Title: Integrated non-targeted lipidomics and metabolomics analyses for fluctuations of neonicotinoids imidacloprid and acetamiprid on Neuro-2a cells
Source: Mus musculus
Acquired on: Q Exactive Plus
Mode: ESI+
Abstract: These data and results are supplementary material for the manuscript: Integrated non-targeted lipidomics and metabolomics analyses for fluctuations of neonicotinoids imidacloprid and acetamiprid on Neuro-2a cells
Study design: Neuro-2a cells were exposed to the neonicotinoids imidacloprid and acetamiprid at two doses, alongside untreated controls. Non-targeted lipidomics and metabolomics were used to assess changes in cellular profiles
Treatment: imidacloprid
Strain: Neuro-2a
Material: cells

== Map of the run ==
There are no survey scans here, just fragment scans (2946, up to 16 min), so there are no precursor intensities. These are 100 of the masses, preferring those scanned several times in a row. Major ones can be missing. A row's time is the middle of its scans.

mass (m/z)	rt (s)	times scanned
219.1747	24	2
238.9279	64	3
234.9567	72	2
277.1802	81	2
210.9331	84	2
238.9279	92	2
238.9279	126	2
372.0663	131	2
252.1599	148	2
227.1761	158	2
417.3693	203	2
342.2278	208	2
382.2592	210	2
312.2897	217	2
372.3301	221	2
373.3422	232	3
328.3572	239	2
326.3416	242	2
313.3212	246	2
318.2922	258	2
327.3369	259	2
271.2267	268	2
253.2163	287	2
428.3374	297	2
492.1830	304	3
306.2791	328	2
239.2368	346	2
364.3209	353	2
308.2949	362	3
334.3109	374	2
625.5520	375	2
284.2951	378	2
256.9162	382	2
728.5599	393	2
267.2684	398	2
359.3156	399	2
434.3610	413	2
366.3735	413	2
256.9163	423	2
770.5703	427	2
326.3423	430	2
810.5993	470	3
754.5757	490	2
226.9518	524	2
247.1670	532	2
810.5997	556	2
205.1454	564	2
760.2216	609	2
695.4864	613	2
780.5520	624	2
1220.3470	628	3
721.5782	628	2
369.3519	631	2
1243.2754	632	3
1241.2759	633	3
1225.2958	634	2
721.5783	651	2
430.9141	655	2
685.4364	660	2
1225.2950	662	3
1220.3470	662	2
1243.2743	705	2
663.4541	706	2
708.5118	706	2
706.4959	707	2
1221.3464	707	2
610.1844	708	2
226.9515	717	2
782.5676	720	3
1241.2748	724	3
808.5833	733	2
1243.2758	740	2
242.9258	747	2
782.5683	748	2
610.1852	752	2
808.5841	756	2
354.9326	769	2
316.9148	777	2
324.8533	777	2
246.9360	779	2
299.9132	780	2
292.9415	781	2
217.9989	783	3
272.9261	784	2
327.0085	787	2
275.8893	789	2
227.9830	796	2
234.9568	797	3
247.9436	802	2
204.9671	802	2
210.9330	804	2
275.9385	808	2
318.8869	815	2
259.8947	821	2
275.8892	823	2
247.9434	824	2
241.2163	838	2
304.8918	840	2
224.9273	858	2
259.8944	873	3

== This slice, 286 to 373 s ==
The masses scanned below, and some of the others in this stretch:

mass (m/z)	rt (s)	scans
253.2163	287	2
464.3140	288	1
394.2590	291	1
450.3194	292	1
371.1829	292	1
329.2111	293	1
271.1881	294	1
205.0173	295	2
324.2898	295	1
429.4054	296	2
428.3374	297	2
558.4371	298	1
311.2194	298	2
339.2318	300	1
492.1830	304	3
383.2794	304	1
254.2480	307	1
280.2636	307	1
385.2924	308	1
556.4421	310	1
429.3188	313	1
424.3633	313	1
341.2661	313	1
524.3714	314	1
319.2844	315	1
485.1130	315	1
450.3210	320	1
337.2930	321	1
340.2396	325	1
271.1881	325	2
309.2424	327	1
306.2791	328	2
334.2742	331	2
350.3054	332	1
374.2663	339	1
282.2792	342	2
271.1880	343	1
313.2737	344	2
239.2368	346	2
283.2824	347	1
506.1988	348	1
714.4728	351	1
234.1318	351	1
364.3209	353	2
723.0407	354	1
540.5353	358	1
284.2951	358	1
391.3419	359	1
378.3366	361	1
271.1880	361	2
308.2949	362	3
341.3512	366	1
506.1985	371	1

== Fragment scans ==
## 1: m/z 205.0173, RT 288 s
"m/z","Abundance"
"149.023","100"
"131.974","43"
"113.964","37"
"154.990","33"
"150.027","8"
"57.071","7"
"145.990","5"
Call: Likely inorganic or metal-containing ion. A better scan would help confirm this.

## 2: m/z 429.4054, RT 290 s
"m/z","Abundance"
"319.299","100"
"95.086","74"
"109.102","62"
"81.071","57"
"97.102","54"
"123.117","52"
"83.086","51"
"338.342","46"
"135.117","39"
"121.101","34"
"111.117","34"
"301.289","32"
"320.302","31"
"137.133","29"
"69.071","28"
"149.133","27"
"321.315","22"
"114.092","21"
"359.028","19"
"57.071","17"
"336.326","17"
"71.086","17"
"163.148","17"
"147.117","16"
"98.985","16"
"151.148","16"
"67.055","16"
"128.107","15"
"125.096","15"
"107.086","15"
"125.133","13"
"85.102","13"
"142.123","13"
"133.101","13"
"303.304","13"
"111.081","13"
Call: Precursor loses C3H9NO2 to 338.342. Candidate ion formulas, none certain: C25H53N2O3+ 0.62. The first would be C25H52N2O3 as [M+H]+. If C25H53N2O3+: peaks explained: 338.342 C22H44NO+, 336.326 C22H42NO+, 319.299 C22H39O+, 303.304 C22H39+, 163.148 C12H19+, 151.148 C11H19+, 149.133 C11H17+, 147.117 C11H15+, 142.123 C8H16NO+, 137.133 C10H17+, 135.117 C10H15+, 133.101 C10H13+, 128.107 C7H14NO+, 125.133 C9H17+, 125.096 C8H13O+, 123.117 C9H15+, 121.101 C9H13+, 114.092 C6H12NO+, 111.117 C8H15+, 111.081 C7H11O+, 109.102 C8H13+, 107.086 C8H11+, 97.102 C7H13+, 95.086 C7H11+, 85.102 C6H13+, 83.086 C6H11+, 81.071 C6H9+, 71.086 C5H11+, 69.071 C5H9+, 67.055 C5H7+, 57.071 C4H9+. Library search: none.

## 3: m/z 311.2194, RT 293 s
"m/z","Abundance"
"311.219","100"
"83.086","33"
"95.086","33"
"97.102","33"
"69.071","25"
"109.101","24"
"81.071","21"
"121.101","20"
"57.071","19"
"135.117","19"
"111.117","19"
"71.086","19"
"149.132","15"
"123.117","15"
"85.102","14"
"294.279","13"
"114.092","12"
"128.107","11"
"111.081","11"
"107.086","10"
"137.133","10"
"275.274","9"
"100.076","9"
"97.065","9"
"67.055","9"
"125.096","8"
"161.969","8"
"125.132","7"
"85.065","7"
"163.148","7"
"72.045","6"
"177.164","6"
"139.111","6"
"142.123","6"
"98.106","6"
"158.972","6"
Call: Low-mass fragments fit 125.132 C9H17+, 111.117 C8H15+, 111.081 C7H11O+, 109.101 C8H13+, 107.086 C8H11+, 100.076 C5H10NO+, 97.102 C7H13+, 97.065 C6H9O+, 95.086 C7H11+, 85.102 C6H13+, 85.065 C5H9O+, 83.086 C6H11+, 81.071 C6H9+, 72.045 C3H6NO+, 71.086 C5H11+, 69.071 C5H9+, 67.055 C5H7+, 57.071 C4H9+. Formula: undetermined. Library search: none.

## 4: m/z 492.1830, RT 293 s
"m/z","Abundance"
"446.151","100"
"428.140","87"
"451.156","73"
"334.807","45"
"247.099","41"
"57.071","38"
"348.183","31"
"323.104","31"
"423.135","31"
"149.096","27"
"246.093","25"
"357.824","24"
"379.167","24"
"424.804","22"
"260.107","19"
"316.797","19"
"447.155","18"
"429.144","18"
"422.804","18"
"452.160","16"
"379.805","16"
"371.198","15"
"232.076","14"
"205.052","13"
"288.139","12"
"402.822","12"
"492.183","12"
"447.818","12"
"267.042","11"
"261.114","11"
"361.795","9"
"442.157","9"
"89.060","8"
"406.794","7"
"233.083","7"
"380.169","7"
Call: Low-mass fragments fit 89.060 C4H9O2+, 57.071 C4H9+. Formula: undetermined. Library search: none.

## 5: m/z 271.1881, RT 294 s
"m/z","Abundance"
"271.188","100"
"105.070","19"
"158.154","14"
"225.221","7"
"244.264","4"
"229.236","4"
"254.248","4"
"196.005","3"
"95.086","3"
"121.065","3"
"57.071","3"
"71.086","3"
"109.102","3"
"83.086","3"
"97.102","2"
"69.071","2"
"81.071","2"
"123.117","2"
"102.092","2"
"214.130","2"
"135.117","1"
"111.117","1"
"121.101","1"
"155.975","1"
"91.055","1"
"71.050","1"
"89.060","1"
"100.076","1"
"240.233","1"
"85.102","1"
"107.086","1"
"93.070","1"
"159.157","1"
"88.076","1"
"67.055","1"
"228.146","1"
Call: Low-mass fragments fit 89.060 C4H9O2+, 85.102 C6H13+, 71.086 C5H11+, 71.050 C4H7O+, 69.071 C5H9+, 57.071 C4H9+. Formula: undetermined. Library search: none.

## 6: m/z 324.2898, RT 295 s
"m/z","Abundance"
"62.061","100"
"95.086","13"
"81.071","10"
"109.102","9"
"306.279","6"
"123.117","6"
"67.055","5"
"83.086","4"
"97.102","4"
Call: Tentatively the lipid NAE 18:2 (C20H37NO2, [M+H]+).
Fragment ions:
62.061 C2H8NO+
67.055 C5H7+
81.071 C6H9+
83.086 C6H11+
95.086 C7H11+
97.102 C7H13+
109.102 C8H13+
123.117 C9H15+
306.279 C20H36NO+ (loss of H2O)

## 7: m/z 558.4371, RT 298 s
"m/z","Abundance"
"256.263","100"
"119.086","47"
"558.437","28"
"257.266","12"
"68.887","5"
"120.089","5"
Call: Candidate ion formulas, none certain: C31H60NO7+ 0.77. If C31H60NO7+: assigned product ions: 256.263 C16H34NO+, 119.086 C9H11+. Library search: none.

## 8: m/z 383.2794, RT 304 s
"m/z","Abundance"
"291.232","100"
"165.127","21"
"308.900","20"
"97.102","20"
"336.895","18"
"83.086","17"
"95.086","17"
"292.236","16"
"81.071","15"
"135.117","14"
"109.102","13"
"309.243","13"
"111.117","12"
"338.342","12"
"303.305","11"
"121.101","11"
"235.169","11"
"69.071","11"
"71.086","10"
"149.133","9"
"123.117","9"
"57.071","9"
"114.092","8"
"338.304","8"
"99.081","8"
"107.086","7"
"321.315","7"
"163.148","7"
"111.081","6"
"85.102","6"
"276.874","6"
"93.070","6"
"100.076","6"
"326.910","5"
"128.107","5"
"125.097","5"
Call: Ion C22H39O5+, likely [M+H]+ of C22H38O5; structure open.
Structure candidates for C22H38O5 [M+H]+, most likely first:
CCCCCc1cc(C)c(CCCCCCCCC(=O)OCC(O)CO)o1 (in silico): 12%
CCCCc1oc(CCCCCCCCC(=O)OCC(O)CO)c(C)c1C (in silico): 3%
not listed: 85%
Fragment ions:
57.071 C4H9+
69.071 C5H9+
71.086 C5H11+
81.071 C6H9+
83.086 C6H11+
85.102 C6H13+
93.070 C7H9+
95.086 C7H11+
97.102 C7H13+
99.081 C6H11O+
107.086 C8H11+
109.102 C8H13+
111.081 C7H11O+
111.117 C8H15+
121.101 C9H13+
123.117 C9H15+
125.097 C8H13O+
135.117 C10H15+
149.133 C11H17+
163.148 C12H19+
165.127 C11H17O+
235.169 C15H23O2+
291.232 C19H31O2+ (loss of C3H8O3)
309.243 C19H33O3+ (loss of C3H6O2)

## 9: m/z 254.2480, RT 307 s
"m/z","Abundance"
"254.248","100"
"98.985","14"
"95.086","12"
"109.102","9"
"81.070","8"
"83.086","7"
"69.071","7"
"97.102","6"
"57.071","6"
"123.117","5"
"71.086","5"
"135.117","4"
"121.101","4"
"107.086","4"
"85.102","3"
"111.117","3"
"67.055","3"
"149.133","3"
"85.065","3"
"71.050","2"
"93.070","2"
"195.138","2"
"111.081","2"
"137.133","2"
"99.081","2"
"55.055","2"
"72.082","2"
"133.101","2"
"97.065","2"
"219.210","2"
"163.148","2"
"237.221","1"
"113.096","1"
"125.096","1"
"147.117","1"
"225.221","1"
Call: Ion formula C16H32NO+; adduct and structure open.
Fragment ions:
55.055 C4H7+
57.071 C4H9+
67.055 C5H7+
69.071 C5H9+
71.050 C4H7O+
71.086 C5H11+
72.082 C4H10N+
81.070 C6H9+
83.086 C6H11+
85.065 C5H9O+
85.102 C6H13+
93.070 C7H9+
95.086 C7H11+
97.065 C6H9O+
97.102 C7H13+
99.081 C6H11O+
107.086 C8H11+
109.102 C8H13+
111.081 C7H11O+
111.117 C8H15+
113.096 C7H13O+
121.101 C9H13+
123.117 C9H15+
125.096 C8H13O+
133.101 C10H13+
135.117 C10H15+
137.133 C10H17+
219.210 C16H27+ (loss of H2O + NH3)
225.221 C15H29O+ (loss of CH3N)
254.248 C16H32NO+ precursor

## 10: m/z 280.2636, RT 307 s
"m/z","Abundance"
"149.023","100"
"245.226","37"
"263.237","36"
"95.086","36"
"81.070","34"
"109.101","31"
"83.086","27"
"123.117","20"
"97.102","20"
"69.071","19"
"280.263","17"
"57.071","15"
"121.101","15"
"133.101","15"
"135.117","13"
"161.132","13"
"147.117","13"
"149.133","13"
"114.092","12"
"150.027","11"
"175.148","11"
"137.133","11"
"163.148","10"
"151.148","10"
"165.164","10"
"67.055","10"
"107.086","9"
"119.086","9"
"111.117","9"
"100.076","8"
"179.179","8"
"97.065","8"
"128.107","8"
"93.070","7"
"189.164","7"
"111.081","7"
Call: Ion formula C18H34NO+; adduct and structure open.
Fragment ions:
57.071 C4H9+
67.055 C5H7+
69.071 C5H9+
81.070 C6H9+
83.086 C6H11+
93.070 C7H9+
95.086 C7H11+
97.065 C6H9O+
97.102 C7H13+
100.076 C5H10NO+
107.086 C8H11+
109.101 C8H13+
111.081 C7H11O+
111.117 C8H15+
114.092 C6H12NO+
119.086 C9H11+
121.101 C9H13+
123.117 C9H15+
128.107 C7H14NO+
133.101 C10H13+
135.117 C10H15+
137.133 C10H17+
147.117 C11H15+
149.133 C11H17+
151.148 C11H19+
163.148 C12H19+
165.164 C12H21+
179.179 C13H23+
245.226 C18H29+ (loss of H2O + NH3)
263.237 C18H31O+ (loss of NH3)
280.263 C18H34NO+ precursor

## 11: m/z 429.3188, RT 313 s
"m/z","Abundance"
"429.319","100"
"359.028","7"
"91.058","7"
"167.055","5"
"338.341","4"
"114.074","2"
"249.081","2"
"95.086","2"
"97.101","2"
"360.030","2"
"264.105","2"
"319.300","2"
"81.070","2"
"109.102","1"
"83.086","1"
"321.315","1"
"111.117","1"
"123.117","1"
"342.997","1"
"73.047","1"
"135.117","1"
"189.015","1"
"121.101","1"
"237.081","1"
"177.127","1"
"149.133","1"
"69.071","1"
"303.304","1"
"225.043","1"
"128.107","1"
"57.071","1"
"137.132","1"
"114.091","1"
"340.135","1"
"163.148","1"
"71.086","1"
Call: Ion formula C22H46NaO6+; adduct and structure open. Another ion of the same compound would help confirm this.

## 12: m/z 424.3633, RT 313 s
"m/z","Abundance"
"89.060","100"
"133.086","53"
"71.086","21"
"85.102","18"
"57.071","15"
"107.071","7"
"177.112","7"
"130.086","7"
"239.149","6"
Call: Tentatively Laureth-5, CCCCCCCCCCCCOCCOCCOCCOCCOCCO or a related isomer (C22H46O6, [M+NH4]+). Class: Organooxygen compounds.
Fragment ions:
57.071 C4H9+
71.086 C5H11+
85.102 C6H13+
107.071 C4H11O3+
239.149 C10H23O6+

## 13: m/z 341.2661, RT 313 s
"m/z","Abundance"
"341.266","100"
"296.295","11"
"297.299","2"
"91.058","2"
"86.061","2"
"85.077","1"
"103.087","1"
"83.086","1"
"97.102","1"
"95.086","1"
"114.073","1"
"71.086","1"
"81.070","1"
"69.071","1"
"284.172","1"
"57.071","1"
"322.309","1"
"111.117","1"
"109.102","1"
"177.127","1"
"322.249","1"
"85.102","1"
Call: Ion formula C18H38NaO4+; adduct and structure open. Another ion of the same compound would help confirm this.

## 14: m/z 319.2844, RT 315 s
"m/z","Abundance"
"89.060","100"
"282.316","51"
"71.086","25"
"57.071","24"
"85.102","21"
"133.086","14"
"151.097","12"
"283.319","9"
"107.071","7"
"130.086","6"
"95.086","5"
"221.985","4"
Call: [M+H]+ of C18H38O4; probably Triethylene Glycol Monododecyl Ether, CCCCCCCCCCCCOCCOCCOCCO or a near isomer. Class: Organooxygen compounds.
Fragment ions:
57.071 C4H9+
71.086 C5H11+
85.102 C6H13+
95.086 C7H11+
107.071 C4H11O3+
151.097 C6H15O4+

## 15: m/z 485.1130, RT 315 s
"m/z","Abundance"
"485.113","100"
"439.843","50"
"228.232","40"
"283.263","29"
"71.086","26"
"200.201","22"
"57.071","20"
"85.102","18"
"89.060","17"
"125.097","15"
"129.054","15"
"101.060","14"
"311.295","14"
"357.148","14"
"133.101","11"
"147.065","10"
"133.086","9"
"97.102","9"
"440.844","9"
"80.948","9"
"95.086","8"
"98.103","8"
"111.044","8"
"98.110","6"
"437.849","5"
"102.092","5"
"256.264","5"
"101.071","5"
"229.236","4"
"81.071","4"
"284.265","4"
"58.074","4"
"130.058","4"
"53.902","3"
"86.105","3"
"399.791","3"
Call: Best ion formula, uncertain: C23H21F3N2NaO3S+. Another ion of the same compound would help confirm this.
Fragment ions:
57.071 C4H9+
71.086 C5H11+
81.071 C6H9+
85.102 C6H13+
95.086 C7H11+
97.102 C7H13+
101.060 C5H9O2+
101.071 C4H9N2O+
102.092 C5H12NO+
111.044 C6H7O2+
125.097 C8H13O+
129.054 C6H9O3+
133.101 C10H13+
147.065 C7H12FS+
357.148 C22H20F3O+
485.113 C23H21F3N2NaO3S+ precursor

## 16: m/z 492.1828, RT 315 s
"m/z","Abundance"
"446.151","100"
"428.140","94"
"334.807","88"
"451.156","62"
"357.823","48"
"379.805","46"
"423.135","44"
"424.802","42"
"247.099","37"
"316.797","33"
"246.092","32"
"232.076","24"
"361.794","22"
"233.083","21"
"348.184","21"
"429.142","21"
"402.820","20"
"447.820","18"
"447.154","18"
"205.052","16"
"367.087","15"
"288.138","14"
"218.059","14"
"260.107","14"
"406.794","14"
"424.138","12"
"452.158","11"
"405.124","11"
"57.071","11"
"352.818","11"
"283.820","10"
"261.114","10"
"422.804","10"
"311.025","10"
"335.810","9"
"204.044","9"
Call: Low-mass fragments fit 57.071 C4H9+. Formula: undetermined. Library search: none.

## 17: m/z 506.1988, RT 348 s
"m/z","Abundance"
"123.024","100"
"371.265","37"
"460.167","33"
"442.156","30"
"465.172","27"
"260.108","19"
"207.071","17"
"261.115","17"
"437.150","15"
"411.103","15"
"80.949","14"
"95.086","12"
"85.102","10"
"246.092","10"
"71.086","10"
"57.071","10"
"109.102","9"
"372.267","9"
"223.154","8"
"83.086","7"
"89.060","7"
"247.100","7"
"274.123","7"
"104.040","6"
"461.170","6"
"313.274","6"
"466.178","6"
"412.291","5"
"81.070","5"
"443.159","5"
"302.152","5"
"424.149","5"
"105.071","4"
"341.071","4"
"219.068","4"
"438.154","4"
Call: Low-mass fragments fit 109.102 C8H13+, 95.086 C7H11+, 89.060 C4H9O2+, 85.102 C6H13+, 83.086 C6H11+, 81.070 C6H9+, 71.086 C5H11+, 57.071 C4H9+. Formula: undetermined. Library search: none.

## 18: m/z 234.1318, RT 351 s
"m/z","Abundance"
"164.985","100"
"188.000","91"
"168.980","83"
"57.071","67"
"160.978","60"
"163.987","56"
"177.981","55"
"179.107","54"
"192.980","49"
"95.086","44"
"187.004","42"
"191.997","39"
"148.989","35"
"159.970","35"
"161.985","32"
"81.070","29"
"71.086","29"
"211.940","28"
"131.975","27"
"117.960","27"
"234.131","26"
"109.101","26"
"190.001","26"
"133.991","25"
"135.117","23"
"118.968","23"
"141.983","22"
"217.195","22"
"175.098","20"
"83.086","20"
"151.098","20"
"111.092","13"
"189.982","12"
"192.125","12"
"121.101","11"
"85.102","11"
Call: Low-mass fragments fit 135.117 C10H15+, 121.101 C9H13+, 111.092 C6H11N2+, 109.101 C8H13+, 95.086 C7H11+, 83.086 C6H11+, 81.070 C6H9+, 71.086 C5H11+, 57.071 C4H9+. Formula: undetermined. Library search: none.

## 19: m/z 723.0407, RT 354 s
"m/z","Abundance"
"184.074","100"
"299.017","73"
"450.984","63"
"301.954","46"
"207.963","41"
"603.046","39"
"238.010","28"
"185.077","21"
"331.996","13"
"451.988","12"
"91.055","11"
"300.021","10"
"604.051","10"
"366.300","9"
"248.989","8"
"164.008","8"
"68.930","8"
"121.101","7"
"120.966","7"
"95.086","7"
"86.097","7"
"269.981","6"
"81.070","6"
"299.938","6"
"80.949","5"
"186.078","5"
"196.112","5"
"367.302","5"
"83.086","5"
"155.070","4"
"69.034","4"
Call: Low-mass fragments fit 121.101 C9H13+, 95.086 C7H11+, 91.055 C7H7+, 86.097 C5H12N+, 81.070 C6H9+. Formula: undetermined. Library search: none.

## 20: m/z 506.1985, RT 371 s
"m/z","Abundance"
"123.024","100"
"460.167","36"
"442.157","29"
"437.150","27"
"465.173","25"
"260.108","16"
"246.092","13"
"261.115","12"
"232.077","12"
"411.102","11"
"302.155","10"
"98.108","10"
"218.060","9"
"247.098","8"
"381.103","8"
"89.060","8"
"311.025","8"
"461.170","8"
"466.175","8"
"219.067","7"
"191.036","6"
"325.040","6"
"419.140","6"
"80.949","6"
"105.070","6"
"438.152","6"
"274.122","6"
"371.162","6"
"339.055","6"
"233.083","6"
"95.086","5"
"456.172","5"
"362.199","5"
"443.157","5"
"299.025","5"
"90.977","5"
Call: Low-mass fragments fit 105.070 C8H9+, 95.086 C7H11+, 89.060 C4H9O2+. Formula: undetermined. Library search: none.

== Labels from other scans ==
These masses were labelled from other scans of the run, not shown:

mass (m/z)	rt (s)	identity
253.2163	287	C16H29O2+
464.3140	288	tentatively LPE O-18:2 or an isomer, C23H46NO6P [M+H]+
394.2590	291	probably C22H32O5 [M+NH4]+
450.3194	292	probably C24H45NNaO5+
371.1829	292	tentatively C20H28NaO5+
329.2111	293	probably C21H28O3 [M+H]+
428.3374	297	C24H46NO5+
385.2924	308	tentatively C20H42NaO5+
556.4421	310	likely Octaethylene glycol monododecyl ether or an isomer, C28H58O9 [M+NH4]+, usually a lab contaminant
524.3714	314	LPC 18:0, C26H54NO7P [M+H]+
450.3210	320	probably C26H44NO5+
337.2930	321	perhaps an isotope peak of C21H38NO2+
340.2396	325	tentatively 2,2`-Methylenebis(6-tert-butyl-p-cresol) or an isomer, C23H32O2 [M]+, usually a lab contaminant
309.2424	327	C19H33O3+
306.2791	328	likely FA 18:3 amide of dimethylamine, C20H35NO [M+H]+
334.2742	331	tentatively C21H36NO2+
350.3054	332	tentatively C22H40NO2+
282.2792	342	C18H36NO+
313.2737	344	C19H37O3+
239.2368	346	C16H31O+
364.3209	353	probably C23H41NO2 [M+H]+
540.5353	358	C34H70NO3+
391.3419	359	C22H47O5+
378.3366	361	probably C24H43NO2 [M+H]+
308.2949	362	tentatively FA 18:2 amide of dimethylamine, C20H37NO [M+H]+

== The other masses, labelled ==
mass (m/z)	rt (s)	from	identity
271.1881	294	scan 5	not assigned
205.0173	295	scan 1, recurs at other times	probably an inorganic or metal-containing ion (perhaps background, or a peak's tail)
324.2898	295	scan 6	tentatively NAE 18:2, C20H37NO2 [M+H]+
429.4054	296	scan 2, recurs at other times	not assigned (perhaps background, or a peak's tail)
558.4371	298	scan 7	not assigned
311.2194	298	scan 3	not assigned
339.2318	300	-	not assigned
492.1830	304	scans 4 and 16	not assigned
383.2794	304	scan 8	probably C22H38O5 [M+H]+
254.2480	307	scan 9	C16H32NO+
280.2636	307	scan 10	C18H34NO+
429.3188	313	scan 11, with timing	probably [M+Na]+ of the molecule that gives 424.3633 (tentatively Laureth-5 or an isomer), usually a lab contaminant
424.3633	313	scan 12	tentatively Laureth-5 or an isomer, C22H46O6 [M+NH4]+, usually a lab contaminant
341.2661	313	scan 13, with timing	probably [M+Na]+ of the molecule that gives 319.2844 (likely Triethylene Glycol Monododecyl Ether or an isomer), usually a lab contaminant
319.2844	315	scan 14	likely Triethylene Glycol Monododecyl Ether or an isomer, C18H38O4 [M+H]+, usually a lab contaminant
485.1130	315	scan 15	tentatively C23H21F3N2NaO3S+
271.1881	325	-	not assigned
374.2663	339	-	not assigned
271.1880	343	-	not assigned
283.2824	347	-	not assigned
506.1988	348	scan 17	not assigned
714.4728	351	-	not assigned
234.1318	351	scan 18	not assigned
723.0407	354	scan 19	not assigned
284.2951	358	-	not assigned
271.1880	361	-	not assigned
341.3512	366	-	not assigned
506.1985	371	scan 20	not assigned

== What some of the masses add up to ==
- At 313 s, 2 masses probably come from one molecule, tentatively Laureth-5 or an isomer (C22H46O6), usually a lab contaminant: 424.3633 [M+NH4]+ and 429.3188 [M+Na]+.
- At 315 s, 2 masses probably come from one molecule, likely Triethylene Glycol Monododecyl Ether or an isomer (C18H38O4), usually a lab contaminant: 319.2844 [M+H]+ and 341.2661 [M+Na]+.